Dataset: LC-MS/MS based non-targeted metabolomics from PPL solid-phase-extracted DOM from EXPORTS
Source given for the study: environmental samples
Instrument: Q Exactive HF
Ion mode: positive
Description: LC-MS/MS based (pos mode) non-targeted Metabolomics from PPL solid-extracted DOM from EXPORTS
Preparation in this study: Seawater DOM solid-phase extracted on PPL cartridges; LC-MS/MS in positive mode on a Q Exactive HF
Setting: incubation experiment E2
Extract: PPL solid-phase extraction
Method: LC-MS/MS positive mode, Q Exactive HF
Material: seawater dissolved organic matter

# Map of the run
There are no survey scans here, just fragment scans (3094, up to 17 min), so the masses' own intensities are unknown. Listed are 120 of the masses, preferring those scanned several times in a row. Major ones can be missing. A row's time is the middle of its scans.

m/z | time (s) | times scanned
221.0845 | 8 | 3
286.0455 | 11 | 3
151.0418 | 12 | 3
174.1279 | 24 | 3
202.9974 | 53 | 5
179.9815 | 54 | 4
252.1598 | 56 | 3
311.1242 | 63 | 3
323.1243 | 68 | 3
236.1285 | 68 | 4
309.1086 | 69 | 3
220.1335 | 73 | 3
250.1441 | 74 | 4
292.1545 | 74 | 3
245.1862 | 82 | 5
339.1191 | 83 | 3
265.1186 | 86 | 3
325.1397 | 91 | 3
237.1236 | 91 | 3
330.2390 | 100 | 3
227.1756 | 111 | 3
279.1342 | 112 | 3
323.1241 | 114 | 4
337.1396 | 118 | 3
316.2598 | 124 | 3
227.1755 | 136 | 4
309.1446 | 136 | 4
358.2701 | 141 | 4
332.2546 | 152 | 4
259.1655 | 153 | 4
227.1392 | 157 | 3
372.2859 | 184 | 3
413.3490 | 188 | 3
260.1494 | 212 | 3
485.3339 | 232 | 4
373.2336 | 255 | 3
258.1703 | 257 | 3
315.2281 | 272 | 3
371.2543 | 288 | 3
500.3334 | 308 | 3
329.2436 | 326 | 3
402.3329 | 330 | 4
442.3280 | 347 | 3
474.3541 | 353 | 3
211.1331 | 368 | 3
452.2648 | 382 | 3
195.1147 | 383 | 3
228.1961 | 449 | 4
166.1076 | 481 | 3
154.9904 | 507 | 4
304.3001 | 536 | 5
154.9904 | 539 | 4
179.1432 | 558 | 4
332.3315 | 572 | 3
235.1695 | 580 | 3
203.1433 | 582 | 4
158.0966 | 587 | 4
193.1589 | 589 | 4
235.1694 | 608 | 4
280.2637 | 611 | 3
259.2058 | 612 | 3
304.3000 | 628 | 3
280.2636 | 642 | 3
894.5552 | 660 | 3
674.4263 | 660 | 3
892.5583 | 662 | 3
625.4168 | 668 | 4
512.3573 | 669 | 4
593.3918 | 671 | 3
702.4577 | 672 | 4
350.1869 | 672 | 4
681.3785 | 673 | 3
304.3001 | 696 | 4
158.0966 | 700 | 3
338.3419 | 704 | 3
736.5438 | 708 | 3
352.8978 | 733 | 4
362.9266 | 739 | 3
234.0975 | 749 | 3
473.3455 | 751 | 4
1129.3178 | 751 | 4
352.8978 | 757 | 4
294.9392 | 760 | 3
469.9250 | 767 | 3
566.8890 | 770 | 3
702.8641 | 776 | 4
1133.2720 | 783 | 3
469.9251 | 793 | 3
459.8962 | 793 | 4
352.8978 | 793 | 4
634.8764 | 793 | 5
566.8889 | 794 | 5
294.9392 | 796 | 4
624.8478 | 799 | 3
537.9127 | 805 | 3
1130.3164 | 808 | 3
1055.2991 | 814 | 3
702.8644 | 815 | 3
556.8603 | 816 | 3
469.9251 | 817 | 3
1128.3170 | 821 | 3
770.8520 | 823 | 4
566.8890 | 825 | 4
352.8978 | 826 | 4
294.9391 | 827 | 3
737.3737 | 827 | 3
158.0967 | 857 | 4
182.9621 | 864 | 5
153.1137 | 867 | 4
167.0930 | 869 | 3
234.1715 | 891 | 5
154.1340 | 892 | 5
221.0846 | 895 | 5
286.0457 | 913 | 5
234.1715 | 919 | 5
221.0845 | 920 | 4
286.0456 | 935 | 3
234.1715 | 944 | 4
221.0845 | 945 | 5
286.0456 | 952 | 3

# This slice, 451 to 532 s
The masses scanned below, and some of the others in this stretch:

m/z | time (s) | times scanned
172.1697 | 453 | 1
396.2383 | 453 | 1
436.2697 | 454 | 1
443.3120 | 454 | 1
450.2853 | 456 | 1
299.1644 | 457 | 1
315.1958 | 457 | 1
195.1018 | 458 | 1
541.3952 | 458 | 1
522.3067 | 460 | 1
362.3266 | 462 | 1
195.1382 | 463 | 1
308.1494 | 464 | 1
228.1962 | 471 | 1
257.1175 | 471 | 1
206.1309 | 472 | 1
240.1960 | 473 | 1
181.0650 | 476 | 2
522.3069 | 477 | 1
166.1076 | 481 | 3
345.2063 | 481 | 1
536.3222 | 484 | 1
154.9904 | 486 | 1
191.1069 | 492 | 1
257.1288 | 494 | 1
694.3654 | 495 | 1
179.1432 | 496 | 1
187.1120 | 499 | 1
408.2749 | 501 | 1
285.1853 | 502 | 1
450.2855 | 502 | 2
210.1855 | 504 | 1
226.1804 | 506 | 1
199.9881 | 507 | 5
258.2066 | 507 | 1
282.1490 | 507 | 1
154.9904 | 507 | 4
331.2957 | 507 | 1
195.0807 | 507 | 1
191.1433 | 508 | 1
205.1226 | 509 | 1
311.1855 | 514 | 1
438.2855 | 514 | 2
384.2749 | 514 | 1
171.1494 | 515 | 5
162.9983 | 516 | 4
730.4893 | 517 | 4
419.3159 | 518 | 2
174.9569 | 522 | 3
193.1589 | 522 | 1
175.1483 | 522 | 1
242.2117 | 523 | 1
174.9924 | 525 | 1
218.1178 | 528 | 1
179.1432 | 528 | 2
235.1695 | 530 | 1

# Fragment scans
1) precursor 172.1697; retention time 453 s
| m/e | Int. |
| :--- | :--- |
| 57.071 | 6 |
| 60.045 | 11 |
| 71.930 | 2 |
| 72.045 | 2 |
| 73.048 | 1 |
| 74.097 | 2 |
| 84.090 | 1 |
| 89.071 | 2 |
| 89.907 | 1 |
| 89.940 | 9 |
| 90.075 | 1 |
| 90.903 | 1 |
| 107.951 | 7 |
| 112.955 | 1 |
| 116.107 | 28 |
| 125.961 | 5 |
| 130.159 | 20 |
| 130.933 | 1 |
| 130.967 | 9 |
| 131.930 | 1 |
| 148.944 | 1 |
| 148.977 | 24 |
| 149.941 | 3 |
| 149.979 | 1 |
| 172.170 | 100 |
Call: Tentatively N,N-Dibutylacetamide, CCCCN(CCCC)C(C)=O (C10H21NO, [M+H]+). Class: Carboxylic acids and derivatives.
Chance of each structure for C10H21NO [M+H]+:
- N,N-Dibutylacetamide, CCCCN(CCCC)C(C)=O, p=67%
- other, p=33%
Peaks:
- 172.170: C10H22NO+ precursor
- 130.159: C8H20N+
- 116.107: C6H14NO+
- 74.097: C4H12N+
- 72.045: C3H6NO+
- 60.045: C2H6NO+
- 57.071: C4H9+

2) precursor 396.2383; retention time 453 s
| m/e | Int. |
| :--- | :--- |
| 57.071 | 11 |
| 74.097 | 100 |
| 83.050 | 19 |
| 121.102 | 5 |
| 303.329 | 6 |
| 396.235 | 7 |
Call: Tentative composition C21H34NO6+. This scan alone may not settle the call.
Peaks:
- 396.235: C21H34NO6+ precursor
- 121.102: C9H13+
- 83.050: C5H7O+
- 74.097: C4H12N+
- 57.071: C4H9+

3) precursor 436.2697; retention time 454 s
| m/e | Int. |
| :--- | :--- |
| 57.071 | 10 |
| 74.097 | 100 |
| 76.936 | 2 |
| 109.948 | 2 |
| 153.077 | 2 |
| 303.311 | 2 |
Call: Tentative composition C24H38NO6+. This scan alone may not settle the call.
Peaks:
- 74.097: C4H12N+
- 57.071: C4H9+

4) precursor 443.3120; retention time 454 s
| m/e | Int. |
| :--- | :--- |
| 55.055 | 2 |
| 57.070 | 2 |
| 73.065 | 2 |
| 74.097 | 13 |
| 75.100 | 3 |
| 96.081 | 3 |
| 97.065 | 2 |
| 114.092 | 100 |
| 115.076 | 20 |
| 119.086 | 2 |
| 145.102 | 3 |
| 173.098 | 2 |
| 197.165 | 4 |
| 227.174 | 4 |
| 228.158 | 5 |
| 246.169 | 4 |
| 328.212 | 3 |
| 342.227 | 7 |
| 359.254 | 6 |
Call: Formula candidates: C23H43N2O6+ 0.69. If C23H43N2O6+: assigned product ions: 115.076 C6H11O2+, 114.092 C6H12NO+, 74.097 C4H12N+. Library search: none.

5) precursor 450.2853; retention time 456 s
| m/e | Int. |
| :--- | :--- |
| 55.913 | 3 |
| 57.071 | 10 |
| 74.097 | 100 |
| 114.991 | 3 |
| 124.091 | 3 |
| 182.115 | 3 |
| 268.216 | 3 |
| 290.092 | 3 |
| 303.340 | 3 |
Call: Fragments with one fitting formula: 74.097 C4H12N+. Formula candidates: C25H40NO6+ 0.45. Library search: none.

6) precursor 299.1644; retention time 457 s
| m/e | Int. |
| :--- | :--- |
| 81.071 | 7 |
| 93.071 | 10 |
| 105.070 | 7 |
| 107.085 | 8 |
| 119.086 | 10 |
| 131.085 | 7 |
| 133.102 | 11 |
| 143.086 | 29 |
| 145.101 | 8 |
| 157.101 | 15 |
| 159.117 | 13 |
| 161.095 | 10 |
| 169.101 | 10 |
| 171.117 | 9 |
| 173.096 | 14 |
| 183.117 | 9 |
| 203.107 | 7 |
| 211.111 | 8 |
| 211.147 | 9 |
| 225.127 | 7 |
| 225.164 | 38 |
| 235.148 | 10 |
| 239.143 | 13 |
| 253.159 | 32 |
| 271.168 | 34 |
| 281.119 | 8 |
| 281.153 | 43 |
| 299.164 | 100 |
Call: Ion formula C19H23O3+; adduct and structure open.
Peaks:
- 299.164: C19H23O3+ precursor
- 253.159: C18H21O+
- 235.148: C18H19+
- 225.164: C17H21+
- 225.127: C16H17O+
- 203.107: C13H15O2+
- 183.117: C14H15+
- 173.096: C12H13O+
- 171.117: C13H15+
- 169.101: C13H13+
- 159.117: C12H15+
- 157.101: C12H13+
- 145.101: C11H13+
- 143.086: C11H11+
- 133.102: C10H13+
- 131.085: C10H11+
- 119.086: C9H11+
- 107.085: C8H11+
- 105.070: C8H9+
- 93.071: C7H9+
- 81.071: C6H9+

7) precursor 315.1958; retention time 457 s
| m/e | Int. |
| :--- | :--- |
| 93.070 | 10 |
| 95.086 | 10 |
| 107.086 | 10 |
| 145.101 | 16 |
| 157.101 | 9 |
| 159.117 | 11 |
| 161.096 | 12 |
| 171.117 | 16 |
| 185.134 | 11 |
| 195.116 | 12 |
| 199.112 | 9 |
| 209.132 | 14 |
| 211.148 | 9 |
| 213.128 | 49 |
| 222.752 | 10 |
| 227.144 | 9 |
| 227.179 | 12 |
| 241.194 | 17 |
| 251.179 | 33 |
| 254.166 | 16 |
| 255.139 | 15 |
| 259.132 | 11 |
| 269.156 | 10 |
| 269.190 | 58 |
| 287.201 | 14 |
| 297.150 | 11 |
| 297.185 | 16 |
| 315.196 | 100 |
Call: Ion formula C20H27O3+; adduct and structure open.
Peaks:
- 315.196: C20H27O3+ precursor
- 297.185: C20H25O2+
- 287.201: C19H27O2+
- 255.139: C17H19O2+
- 251.179: C19H23+
- 227.179: C17H23+
- 227.144: C16H19O+
- 213.128: C15H17O+
- 211.148: C16H19+
- 199.112: C14H15O+
- 185.134: C14H17+
- 171.117: C13H15+
- 161.096: C11H13O+
- 159.117: C12H15+
- 157.101: C12H13+
- 145.101: C11H13+
- 107.086: C8H11+
- 95.086: C7H11+
- 93.070: C7H9+

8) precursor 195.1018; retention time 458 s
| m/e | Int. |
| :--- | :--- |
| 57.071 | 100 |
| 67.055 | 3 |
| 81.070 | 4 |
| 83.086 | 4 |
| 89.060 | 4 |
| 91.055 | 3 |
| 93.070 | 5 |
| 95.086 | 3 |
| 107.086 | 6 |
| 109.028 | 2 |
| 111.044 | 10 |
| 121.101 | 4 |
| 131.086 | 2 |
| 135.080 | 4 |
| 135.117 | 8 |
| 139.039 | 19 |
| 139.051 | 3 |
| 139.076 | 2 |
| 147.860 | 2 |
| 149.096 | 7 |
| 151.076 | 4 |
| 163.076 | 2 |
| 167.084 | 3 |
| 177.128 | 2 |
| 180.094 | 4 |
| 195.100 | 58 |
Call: Mass differences fit C4H8 to 139.039. Fragments with one fitting formula: 139.039 C7H7O3+, 111.044 C6H7O2+, 107.086 C8H11+. Formula: undetermined. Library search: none.

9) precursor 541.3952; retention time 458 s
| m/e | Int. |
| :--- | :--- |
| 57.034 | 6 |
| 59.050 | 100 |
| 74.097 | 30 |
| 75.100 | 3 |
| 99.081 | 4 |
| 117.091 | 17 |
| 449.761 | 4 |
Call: [M+H]+ of C27H56O10, probably PPG (9), CC(O)COC(C)COC(C)COC(C)COC(C)COC(C)COC(C)COC(C)COC(C)CO. Class: Organooxygen compounds.
Chance of each structure for C27H56O10 [M+H]+:
- PPG (9), CC(O)COC(C)COC(C)COC(C)COC(C)COC(C)COC(C)COC(C)COC(C)CO, p=72%
- other, p=28%
Peaks:
- 117.091: C6H13O2+
- 59.050: C3H7O+
- 57.034: C3H5O+

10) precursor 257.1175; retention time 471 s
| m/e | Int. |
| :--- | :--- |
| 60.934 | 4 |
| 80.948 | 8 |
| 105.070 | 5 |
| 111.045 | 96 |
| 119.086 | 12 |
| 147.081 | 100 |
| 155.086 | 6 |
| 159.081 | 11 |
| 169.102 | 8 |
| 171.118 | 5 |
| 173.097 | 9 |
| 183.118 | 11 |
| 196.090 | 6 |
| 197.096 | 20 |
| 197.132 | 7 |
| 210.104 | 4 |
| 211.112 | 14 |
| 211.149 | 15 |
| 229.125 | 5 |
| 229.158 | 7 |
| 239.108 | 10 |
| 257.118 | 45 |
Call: Ion formula C16H17O3+; adduct and structure open.
Peaks:
- 257.118: C16H17O3+ precursor
- 239.108: C16H15O2+
- 211.112: C15H15O+
- 183.118: C14H15+
- 173.097: C12H13O+
- 171.118: C13H15+
- 169.102: C13H13+
- 159.081: C11H11O+
- 155.086: C12H11+
- 147.081: C10H11O+
- 119.086: C9H11+
- 111.045: C6H7O2+
- 105.070: C8H9+

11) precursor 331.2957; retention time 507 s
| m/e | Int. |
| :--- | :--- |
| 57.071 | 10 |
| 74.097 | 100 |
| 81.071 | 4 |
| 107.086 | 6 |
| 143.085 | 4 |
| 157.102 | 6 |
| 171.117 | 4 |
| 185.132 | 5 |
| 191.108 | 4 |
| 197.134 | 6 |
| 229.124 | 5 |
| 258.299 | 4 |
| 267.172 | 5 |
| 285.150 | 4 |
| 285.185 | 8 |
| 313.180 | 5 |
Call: Ion formula C18H39N2O3+; adduct and structure open. This ion alone may not settle the call.
Peaks:
- 171.117: C13H15+
- 157.102: C12H13+
- 107.086: C8H11+
- 81.071: C6H9+
- 74.097: C4H12N+
- 57.071: C4H9+

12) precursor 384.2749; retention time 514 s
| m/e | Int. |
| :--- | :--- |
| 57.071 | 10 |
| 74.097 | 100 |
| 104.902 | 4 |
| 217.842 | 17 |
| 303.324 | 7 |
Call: Ion formula C21H38NO5+; adduct and structure open.
Peaks:
- 74.097: C4H12N+
- 57.071: C4H9+

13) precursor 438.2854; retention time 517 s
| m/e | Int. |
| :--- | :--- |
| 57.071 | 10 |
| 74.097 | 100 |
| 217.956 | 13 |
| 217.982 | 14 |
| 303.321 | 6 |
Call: Tentative composition C24H40NO6+. This scan alone may not settle the call.
Peaks:
- 74.097: C4H12N+
- 57.071: C4H9+

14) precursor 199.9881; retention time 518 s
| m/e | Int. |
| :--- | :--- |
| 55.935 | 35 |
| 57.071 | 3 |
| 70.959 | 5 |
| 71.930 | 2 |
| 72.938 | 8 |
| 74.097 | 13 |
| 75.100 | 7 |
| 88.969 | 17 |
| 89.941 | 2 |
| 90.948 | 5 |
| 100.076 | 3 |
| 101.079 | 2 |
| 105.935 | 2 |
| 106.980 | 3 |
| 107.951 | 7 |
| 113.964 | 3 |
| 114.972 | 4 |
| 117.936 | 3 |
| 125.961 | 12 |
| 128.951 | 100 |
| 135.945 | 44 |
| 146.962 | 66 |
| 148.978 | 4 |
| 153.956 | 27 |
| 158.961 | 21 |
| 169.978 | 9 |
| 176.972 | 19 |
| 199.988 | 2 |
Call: Reads as inorganic or metal-containing ion.

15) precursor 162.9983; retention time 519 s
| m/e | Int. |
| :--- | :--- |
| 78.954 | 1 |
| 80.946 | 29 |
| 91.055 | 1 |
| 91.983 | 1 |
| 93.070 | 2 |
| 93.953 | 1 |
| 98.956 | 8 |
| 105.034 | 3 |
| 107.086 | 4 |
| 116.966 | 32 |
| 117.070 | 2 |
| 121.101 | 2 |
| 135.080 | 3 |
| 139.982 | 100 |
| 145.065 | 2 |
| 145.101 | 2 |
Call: Reads as inorganic or metal-containing ion.

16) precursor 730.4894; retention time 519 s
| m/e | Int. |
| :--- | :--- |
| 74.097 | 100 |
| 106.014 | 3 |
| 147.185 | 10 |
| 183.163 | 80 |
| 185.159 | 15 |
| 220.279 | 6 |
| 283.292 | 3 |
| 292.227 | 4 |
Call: Fragments with one fitting formula: 74.097 C4H12N+. Formula candidates: C42H68NO9+ 0.61. If right, neutral C42H67NO9, [M+H]+. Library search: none.

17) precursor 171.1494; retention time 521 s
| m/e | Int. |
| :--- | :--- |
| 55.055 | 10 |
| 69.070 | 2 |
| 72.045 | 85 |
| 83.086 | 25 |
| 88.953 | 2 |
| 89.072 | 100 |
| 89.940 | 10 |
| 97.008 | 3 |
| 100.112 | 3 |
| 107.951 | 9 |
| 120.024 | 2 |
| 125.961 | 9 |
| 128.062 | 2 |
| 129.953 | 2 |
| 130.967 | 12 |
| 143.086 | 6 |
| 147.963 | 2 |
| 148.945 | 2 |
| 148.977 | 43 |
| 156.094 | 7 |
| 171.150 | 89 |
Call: C9H19N2O+; most likely C9H18N2O as [M+H]+. No structure assigned.
Chance of each structure for C9H18N2O [M+H]+:
- 3-Cyclohexyl-1,1-dimethylurea, CN(C)C(=O)NC1CCCCC1, p=50%
- other, p=50%
Peaks:
- 171.150: C9H19N2O+ precursor
- 89.072: C3H9N2O+
- 83.086: C6H11+
- 72.045: C3H6NO+
- 55.055: C4H7+

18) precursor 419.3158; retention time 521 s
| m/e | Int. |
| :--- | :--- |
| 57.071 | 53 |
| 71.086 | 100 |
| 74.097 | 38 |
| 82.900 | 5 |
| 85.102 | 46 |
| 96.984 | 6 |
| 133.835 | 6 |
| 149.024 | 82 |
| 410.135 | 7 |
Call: C26H43O4+; most likely C26H42O4 as [M+H]+. No structure assigned. Class: Benzene and substituted derivatives.
Peaks:
- 149.024: C8H5O3+
- 85.102: C6H13+
- 71.086: C5H11+
- 57.071: C4H9+

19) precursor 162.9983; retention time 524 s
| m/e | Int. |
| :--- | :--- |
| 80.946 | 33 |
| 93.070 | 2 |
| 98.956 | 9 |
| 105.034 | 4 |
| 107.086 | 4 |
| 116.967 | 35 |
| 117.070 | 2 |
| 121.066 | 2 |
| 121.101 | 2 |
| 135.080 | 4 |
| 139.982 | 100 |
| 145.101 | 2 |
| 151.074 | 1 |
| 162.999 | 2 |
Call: Reads as inorganic or metal-containing ion.

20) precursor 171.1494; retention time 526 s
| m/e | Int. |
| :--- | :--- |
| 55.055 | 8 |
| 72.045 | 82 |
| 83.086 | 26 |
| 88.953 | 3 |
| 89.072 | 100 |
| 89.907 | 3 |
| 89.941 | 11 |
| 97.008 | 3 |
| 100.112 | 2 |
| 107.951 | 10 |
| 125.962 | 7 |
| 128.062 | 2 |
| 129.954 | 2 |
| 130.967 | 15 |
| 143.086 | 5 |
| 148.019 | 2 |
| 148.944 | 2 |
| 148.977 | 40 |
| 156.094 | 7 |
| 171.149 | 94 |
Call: C9H19N2O+; most likely C9H18N2O as [M+H]+. No structure assigned.
Chance of each structure for C9H18N2O [M+H]+:
- 3-Cyclohexyl-1,1-dimethylurea, CN(C)C(=O)NC1CCCCC1, p=50%
- other, p=50%
Peaks:
- 171.149: C9H19N2O+ precursor
- 89.072: C3H9N2O+
- 83.086: C6H11+
- 72.045: C3H6NO+
- 55.055: C4H7+

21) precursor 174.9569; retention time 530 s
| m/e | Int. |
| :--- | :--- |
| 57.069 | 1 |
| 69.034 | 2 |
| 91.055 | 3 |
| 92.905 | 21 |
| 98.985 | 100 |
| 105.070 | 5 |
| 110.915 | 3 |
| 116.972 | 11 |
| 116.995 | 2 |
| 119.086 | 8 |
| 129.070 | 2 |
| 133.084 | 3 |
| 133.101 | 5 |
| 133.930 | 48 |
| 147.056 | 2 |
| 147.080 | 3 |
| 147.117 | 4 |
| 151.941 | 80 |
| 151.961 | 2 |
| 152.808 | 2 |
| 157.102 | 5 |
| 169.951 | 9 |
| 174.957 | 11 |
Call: Reads as inorganic or metal-containing ion.

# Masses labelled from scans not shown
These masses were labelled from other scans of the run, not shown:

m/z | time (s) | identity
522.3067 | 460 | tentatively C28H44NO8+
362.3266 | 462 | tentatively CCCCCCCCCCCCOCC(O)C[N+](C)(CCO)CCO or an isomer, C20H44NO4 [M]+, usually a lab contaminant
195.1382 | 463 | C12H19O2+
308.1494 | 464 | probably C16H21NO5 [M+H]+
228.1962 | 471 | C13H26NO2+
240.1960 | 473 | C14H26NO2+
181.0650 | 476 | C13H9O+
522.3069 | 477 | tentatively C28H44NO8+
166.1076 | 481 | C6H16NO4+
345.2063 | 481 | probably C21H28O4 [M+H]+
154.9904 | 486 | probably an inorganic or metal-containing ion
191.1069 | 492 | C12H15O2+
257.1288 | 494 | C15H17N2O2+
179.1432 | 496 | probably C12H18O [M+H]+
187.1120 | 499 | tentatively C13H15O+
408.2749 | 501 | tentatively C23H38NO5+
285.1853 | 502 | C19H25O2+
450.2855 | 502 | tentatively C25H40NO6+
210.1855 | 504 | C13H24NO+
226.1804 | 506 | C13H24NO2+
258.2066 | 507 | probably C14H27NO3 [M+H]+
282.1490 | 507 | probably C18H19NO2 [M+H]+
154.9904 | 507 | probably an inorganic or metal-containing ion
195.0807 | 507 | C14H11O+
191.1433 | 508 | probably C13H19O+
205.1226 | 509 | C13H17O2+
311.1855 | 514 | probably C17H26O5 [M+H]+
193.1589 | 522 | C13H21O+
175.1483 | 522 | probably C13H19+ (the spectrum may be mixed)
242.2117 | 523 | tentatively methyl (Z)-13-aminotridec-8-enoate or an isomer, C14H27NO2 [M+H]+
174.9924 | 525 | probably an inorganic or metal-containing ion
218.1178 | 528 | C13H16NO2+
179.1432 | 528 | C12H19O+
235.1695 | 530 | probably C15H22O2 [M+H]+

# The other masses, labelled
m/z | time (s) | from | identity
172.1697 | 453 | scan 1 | tentatively N,N-Dibutylacetamide, C10H21NO [M+H]+, usually a lab contaminant
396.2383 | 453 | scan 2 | tentatively C21H34NO6+
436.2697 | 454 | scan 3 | tentatively C24H38NO6+
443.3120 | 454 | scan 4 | unknown
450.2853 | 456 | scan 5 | unknown
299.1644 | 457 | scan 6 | C19H23O3+
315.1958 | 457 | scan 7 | C20H27O3+
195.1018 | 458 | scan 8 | unknown
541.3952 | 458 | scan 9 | likely PPG (9), C27H56O10 [M+H]+, usually a lab contaminant
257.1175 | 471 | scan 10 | C16H17O3+
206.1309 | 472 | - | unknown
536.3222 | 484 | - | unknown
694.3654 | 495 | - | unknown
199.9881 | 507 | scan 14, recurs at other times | probably an inorganic or metal-containing ion (perhaps background, or a peak's tail)
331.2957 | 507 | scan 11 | probably C18H39N2O3+
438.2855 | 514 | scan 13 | tentatively C24H40NO6+
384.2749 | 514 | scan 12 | C21H38NO5+
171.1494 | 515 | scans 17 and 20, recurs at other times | probably C9H18N2O [M+H]+ (perhaps background, or a peak's tail)
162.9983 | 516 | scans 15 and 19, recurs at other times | probably an inorganic or metal-containing ion (perhaps background, or a peak's tail)
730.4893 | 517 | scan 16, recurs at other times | unknown (perhaps background, or a peak's tail)
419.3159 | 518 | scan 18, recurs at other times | probably C26H42O4 [M+H]+ (perhaps background, or a peak's tail)
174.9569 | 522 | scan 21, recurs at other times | probably an inorganic or metal-containing ion (perhaps background, or a peak's tail)